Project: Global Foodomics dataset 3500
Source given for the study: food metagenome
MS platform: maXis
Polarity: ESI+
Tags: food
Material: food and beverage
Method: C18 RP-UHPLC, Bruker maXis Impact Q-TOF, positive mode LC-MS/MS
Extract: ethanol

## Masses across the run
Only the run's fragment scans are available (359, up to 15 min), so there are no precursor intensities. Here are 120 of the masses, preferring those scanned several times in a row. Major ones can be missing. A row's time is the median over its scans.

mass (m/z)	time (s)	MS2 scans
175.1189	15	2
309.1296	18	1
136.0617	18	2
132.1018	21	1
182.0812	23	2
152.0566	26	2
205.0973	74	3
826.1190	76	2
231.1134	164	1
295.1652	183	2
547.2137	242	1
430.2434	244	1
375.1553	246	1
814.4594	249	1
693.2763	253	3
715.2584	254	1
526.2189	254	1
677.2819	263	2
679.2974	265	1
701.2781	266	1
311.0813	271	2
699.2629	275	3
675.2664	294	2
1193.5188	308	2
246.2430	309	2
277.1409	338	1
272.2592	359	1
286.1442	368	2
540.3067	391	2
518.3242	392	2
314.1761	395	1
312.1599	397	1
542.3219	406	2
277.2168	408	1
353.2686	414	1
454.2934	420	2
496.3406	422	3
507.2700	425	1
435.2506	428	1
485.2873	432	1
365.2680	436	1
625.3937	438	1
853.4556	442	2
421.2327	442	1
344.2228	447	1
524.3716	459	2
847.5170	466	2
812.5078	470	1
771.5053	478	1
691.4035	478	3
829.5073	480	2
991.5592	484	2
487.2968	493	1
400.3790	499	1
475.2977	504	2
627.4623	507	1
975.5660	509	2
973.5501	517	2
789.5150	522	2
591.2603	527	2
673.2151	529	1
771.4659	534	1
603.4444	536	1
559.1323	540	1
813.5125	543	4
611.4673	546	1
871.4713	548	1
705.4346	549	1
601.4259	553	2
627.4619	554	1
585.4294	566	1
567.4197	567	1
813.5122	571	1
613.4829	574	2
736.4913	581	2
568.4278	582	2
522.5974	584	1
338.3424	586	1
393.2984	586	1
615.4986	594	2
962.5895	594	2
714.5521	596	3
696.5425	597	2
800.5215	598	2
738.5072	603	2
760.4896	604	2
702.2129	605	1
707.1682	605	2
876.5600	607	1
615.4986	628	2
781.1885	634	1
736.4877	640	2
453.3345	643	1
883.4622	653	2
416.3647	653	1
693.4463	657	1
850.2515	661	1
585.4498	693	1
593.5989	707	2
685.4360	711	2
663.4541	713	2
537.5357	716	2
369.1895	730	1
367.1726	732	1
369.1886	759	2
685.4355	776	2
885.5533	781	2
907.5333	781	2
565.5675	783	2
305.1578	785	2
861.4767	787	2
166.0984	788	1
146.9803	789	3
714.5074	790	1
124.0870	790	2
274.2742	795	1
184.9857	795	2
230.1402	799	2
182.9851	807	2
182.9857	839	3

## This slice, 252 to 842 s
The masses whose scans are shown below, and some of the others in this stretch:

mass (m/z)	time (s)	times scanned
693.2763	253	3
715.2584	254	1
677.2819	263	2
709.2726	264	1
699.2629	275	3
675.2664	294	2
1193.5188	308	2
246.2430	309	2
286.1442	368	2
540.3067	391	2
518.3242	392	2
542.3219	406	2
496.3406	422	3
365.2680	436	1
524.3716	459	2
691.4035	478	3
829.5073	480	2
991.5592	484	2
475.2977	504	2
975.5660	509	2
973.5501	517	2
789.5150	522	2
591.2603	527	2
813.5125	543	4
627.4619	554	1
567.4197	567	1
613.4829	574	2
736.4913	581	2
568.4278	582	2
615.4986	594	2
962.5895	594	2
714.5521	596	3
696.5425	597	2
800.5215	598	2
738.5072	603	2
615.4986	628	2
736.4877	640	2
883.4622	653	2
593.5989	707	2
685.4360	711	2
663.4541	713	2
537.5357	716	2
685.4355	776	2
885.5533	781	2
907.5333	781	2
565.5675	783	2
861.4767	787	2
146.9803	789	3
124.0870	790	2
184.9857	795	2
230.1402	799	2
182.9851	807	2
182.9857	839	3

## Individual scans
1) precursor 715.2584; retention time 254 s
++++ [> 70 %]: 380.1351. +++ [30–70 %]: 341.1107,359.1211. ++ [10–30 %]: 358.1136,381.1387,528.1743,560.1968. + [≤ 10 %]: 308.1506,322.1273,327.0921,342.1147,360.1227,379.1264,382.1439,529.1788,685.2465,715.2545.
Best ion formula, uncertain: C35H40N4NaO11+. Estimated probability 0.57.
Peak formulas, by exact mass: 715.2545 = C35H40N4NaO11+ (precursor); 685.2465 = C34H38N4NaO10+ (loss of CH2O); 358.1136 = C15H20NO9+; 308.1506 = C16H22NO5+

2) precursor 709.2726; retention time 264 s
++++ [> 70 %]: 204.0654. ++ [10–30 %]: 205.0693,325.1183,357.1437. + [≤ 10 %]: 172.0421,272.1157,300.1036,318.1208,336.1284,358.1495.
Best ion formula, uncertain: C35H41N4O12+. Estimated probability 0.58.
Peak formulas, by exact mass: 358.1495 = C16H24NO8+; 357.1437 = C19H21N2O5+; 336.1284 = C13H22NO9+; 325.1183 = C18H17N2O4+; 300.1036 = C8H18N3O9+; 204.0654 = C11H10NO3+
Possible structures for C35H40N4O12 [M+H]+ (probability): COC(=O)C1C(=O)c2c([nH]c(Cc3[nH]c(C=O)c(C)c3CCO)c2C)C1c1[nH]c(CC2NC(=O)C(C(O)CO)=C2C(=O)O)c(C)c1CCC(=O)O (in silico): 12%; other: 88%

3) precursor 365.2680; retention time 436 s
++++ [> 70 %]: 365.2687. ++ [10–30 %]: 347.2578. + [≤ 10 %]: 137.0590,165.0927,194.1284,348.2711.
Likely formula C22H36O4 ([M+H]+, ion C22H37O4+). Estimated probability 0.89.
Peak formulas, by exact mass: 365.2687 = C22H37O4+ (precursor); 347.2578 = C22H35O3+ (loss of H2O); 137.0590 = C8H9O2+

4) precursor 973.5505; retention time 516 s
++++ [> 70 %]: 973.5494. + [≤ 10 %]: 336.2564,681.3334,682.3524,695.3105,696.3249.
Best ion formula, uncertain: C51H82NaO16+. A better scan would help confirm this. Estimated probability 0.80.

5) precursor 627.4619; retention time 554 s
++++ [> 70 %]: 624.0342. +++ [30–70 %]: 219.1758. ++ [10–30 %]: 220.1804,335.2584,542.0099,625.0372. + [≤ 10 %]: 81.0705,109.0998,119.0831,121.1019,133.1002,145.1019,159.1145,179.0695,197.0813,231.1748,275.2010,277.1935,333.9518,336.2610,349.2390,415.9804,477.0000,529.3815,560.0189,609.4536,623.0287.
By mass alone: 145.1019 C11H13+, 121.1019 C9H13+, 81.0705 C6H9+.

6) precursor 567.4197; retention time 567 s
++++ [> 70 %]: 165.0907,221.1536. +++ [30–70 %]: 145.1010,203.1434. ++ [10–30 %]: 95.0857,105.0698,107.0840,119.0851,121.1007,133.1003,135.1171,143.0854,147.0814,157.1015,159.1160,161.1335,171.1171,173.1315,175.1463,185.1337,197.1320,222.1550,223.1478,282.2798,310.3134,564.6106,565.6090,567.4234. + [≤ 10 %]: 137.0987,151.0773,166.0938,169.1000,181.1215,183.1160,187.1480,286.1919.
Likely formula C40H54O2 ([M+H]+, ion C40H55O2+). Estimated probability 0.78. Likely class: Prenol lipids.
Peak formulas, by exact mass: 567.4234 = C40H55O2+ (precursor); 223.1478 = C17H19+; 221.1536 = C14H21O2+; 203.1434 = C14H19O+; 197.1320 = C15H17+; 187.1480 = C14H19+; 183.1160 = C14H15+; 181.1215 = C11H17O2+; 173.1315 = C13H17+; 171.1171 = C13H15+; 165.0907 = C10H13O2+; 159.1160 = C12H15+; 157.1015 = C12H13+; 147.0814 = C10H11O+; 145.1010 = C11H13+; 143.0854 = C11H11+; 135.1171 = C10H15+; 133.1003 = C10H13+; 121.1007 = C9H13+; 119.0851 = C9H11+; 105.0698 = C8H9+; 95.0857 = C7H11+
Possible structures for C40H54O2 [M+H]+ (probability): Diatoxanthin, CC(C#CC1=C(C)CC(O)CC1(C)C)=CC=CC(C)=CC=CC=C(C)C=CC=C(C)C=CC1=C(C)CC(O)CC1(C)C: 7%; CC(C#CC1=C(C)CCCC1(C)C)=CC=CC(C)=CC=CC=C(C)C=CC=C(C)C=CC12OC(CC1(C)C)CC2(C)O (in silico): 3%; other: 90%

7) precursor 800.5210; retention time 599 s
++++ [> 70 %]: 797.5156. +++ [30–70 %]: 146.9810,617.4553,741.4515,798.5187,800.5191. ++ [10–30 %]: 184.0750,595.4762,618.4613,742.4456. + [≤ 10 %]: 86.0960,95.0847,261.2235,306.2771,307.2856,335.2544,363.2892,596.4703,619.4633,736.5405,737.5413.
The ion is C44H76NNaO8P+.

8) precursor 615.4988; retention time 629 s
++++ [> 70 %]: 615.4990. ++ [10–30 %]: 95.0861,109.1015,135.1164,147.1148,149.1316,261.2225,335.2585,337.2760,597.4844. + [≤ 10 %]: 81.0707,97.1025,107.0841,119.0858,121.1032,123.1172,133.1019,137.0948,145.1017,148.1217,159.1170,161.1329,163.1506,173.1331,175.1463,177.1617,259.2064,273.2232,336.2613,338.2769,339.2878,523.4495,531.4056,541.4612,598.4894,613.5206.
The ion is C39H67O5+.

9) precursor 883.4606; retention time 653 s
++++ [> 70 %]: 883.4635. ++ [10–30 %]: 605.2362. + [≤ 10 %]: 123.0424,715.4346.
Best ion formula, uncertain: C50H68NaO12+. Estimated probability 0.55.
Peak formulas, by exact mass: 883.4635 = C50H68NaO12+ (precursor); 123.0424 = C5H8NaO2+

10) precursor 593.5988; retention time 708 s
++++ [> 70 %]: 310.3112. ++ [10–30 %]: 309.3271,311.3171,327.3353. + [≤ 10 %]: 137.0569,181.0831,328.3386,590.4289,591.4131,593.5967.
Best ion formula, uncertain: C38H77N2O2+. A better scan would help confirm this. Estimated probability 0.72.
Peak formulas, by exact mass: 593.5967 = C38H77N2O2+ (precursor); 327.3353 = C20H43N2O+; 310.3112 = C20H40NO+; 309.3271 = C20H41N2+
Possible structures for C38H76N2O2 [M+H]+ (probability): CCCCCCCCCCCCCCCCCC(=O)NCCNC(=O)CCCCCCCCCCCCCCCCC: 27%; CC(C)CCCCCCCCCCCCCCC(=O)NCCNC(=O)CCCCCCCCCCCCCCC(C)C: 7%; other: 66%

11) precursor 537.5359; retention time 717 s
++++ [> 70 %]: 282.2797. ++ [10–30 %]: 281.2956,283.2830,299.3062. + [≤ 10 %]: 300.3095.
[M+H]+ of C34H68N2O2; a weak lead is N-[2-(hexadecanoylamino)ethyl]hexadecanamide, CCCCCCCCCCCCCCCC(=O)NCCNC(=O)CCCCCCCCCCCCCCC or something close to it. Estimated probability 0.68. Likely class: Fatty Acyls.
Peak formulas, by exact mass: 299.3062 = C18H39N2O+; 282.2797 = C18H36NO+; 281.2956 = C18H37N2+

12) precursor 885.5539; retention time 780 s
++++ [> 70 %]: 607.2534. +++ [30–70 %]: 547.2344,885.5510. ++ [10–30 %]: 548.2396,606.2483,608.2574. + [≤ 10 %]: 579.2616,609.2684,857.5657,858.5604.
Likely formula C55H72N4O6 ([M+H]+, ion C55H73N4O6+). Estimated probability 0.90. Likely class: Tetrapyrroles and derivatives.
Peak formulas, by exact mass: 885.5510 = C55H73N4O6+ (precursor); 609.2684 = C35H37N4O6+; 607.2534 = C35H35N4O6+; 606.2483 = C35H34N4O6+•; 579.2616 = C34H35N4O5+; 547.2344 = C33H31N4O4+

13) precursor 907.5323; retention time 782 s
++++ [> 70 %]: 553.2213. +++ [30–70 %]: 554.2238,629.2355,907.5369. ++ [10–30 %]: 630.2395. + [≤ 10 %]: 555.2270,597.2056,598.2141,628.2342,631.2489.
Elutes with scan 12, and the two masses fit one molecule, C55H72N4O6, as [M+H]+ there and [M+Na]+ here. So this ion is probably C55H72N4NaO6+.
Peak formulas, by exact mass: 907.5369 = C55H72N4NaO6+ (precursor); 629.2355 = C35H34N4NaO6+
Possible structures for C55H72N4O6 [M+Na]+ (probability): Pheophytin-b, C=Cc1c(C)c2cc3nc(c4c5[nH]c(cc6nc(cc1[nH]2)C(C=O)=C6CC)c(C)c5C(=O)C4C(=O)OC)C(CCC(=O)OCC=C(C)CCCC(C)CCCC(C)CCCC(C)C)C3C: 13%; other: 87%

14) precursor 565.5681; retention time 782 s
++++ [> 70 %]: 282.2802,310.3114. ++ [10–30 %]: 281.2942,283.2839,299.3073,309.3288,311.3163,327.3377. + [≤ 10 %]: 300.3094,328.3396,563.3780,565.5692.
Best ion formula, uncertain: C36H73N2O2+. This spectrum alone may not be enough to confirm it. Estimated probability 0.81.
Peak formulas, by exact mass: 565.5692 = C36H73N2O2+ (precursor); 327.3377 = C20H43N2O+; 310.3114 = C20H40NO+; 282.2802 = C18H36NO+; 281.2942 = C18H37N2+
Possible structures for C36H72N2O2 [M+H]+ (probability): N-[2-(hexadecanoylamino)ethyl]octadecanamide, CCCCCCCCCCCCCCCCCC(=O)NCCNC(=O)CCCCCCCCCCCCCCC: 11%; CCCCCCCCCCCCCCCC(=O)NCCN(CC)C(=O)CCCCCCCCCCCCCCC (in silico): 5%; other: 84%

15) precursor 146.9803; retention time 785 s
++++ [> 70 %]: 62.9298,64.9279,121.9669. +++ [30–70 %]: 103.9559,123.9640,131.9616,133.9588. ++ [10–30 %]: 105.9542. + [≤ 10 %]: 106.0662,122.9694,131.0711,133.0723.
Likely inorganic or metal-containing ion. Estimated probability 0.80.

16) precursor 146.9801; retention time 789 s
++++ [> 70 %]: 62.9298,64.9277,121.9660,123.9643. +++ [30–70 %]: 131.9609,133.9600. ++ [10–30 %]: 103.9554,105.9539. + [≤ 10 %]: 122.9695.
Likely inorganic or metal-containing ion. Estimated probability 0.80.

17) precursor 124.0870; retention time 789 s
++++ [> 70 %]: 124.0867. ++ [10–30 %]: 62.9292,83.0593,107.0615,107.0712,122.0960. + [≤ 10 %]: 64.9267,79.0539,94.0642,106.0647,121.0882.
Best ion formula, uncertain: C6H10N3+.

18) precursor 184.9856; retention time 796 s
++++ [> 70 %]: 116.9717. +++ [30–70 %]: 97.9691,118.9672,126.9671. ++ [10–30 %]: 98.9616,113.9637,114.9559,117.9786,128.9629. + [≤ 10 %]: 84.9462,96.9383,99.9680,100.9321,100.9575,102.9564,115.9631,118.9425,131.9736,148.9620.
Likely inorganic or metal-containing ion. Estimated probability 0.80.

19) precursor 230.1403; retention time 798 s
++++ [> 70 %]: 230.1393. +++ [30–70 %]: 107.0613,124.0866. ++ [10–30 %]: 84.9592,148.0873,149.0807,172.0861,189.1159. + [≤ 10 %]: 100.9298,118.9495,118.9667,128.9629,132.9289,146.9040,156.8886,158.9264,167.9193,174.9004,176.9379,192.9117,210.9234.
Best ion formula, uncertain: C12H16N5+. A better scan would help confirm this. Estimated probability 0.88.
Peak formulas, by exact mass: 230.1393 = C12H16N5+ (precursor); 172.0861 = C10H10N3+ (loss of C2H6N2); 148.0873 = C8H10N3+ (loss of C4H6N2); 124.0866 = C6H10N3+; 107.0613 = C6H7N2+

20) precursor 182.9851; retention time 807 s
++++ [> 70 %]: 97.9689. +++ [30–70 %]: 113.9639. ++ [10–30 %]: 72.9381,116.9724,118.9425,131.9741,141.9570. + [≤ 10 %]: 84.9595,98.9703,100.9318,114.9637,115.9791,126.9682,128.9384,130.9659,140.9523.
Likely inorganic or metal-containing ion. Estimated probability 0.80.

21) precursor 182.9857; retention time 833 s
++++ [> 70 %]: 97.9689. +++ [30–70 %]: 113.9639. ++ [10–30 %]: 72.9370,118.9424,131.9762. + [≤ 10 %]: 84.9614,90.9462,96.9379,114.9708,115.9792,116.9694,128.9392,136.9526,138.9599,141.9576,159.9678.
Likely inorganic or metal-containing ion. Estimated probability 0.80.

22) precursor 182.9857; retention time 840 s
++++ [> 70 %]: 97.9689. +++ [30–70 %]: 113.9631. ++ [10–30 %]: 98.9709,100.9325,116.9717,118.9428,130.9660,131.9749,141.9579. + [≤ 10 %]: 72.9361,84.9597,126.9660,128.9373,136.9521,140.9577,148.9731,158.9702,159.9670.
Likely inorganic or metal-containing ion. Estimated probability 0.80.

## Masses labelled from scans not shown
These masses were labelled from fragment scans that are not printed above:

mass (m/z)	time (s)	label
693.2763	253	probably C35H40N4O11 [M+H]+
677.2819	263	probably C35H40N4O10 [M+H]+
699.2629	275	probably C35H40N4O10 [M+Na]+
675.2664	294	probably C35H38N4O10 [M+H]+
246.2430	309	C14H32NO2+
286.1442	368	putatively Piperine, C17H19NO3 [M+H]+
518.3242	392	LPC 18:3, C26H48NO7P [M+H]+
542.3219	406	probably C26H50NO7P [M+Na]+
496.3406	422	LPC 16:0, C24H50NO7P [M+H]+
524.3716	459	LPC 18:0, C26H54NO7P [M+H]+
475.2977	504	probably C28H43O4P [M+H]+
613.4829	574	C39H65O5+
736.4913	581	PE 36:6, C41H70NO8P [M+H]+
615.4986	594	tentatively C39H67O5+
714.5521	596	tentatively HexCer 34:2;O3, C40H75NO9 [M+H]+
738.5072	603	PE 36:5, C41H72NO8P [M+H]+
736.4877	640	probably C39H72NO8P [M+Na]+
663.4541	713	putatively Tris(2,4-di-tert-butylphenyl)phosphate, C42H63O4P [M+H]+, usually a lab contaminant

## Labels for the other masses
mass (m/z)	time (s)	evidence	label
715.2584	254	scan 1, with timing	probably [M+Na]+ of the molecule that gives 693.2763 (C35H40N4O11)
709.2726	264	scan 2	tentatively C35H41N4O12+
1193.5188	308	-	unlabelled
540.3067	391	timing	probably [M+Na]+ of the molecule that gives 518.3242 (LPC 18:3)
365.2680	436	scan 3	probably C22H36O4 [M+H]+
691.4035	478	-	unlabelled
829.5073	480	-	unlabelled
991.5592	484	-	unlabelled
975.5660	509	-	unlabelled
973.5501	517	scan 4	tentatively C51H82NaO16+
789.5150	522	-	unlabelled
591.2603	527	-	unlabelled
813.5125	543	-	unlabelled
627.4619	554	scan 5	unlabelled
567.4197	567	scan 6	probably C40H54O2 [M+H]+
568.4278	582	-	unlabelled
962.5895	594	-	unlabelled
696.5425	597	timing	probably [M+H-H2O]+ of the molecule that gives 714.5521 (tentatively HexCer 34:2;O3)
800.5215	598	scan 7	probably C44H76NNaO8P+
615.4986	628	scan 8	probably C39H67O5+
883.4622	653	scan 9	tentatively C50H68NaO12+
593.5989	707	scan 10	tentatively C38H77N2O2+
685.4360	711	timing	probably [M+Na]+ of the molecule that gives 663.4541 (putatively Tris(2,4-di-tert-butylphenyl)phosphate), usually a lab contaminant
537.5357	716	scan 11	tentatively N-[2-(hexadecanoylamino)ethyl]hexadecanamide or an isomer, C34H68N2O2 [M+H]+, usually a lab contaminant
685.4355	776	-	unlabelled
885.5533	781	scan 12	probably C55H72N4O6 [M+H]+
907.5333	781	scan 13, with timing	probably [M+Na]+ of the molecule that gives 885.5533 (C55H72N4O6)
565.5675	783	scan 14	tentatively C36H73N2O2+
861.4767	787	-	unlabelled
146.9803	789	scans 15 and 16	probably an inorganic or metal-containing ion
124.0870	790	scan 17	tentatively C6H10N3+
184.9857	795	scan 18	probably an inorganic or metal-containing ion
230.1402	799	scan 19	tentatively C12H16N5+
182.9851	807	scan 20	probably an inorganic or metal-containing ion
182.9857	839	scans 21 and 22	probably an inorganic or metal-containing ion

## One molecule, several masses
- At 253 s, 2 masses probably come from one molecule, C35H40N4O11: 693.2763 [M+H]+ and 715.2584 [M+Na]+.
- At 392 s, 2 masses probably come from one molecule, LPC 18:3 (C26H48NO7P): 518.3242 [M+H]+ and 540.3067 [M+Na]+.
- At 596 s, 2 masses probably come from one molecule, tentatively HexCer 34:2;O3 (C40H75NO9): 714.5521 [M+H]+ and 696.5425 [M+H-H2O]+.
- At 713 s, 2 masses probably come from one molecule, putatively Tris(2,4-di-tert-butylphenyl)phosphate (C42H63O4P), usually a lab contaminant: 663.4541 [M+H]+ and 685.4360 [M+Na]+.
- At 781 s, 2 masses probably come from one molecule, C55H72N4O6: 885.5533 [M+H]+ and 907.5333 [M+Na]+.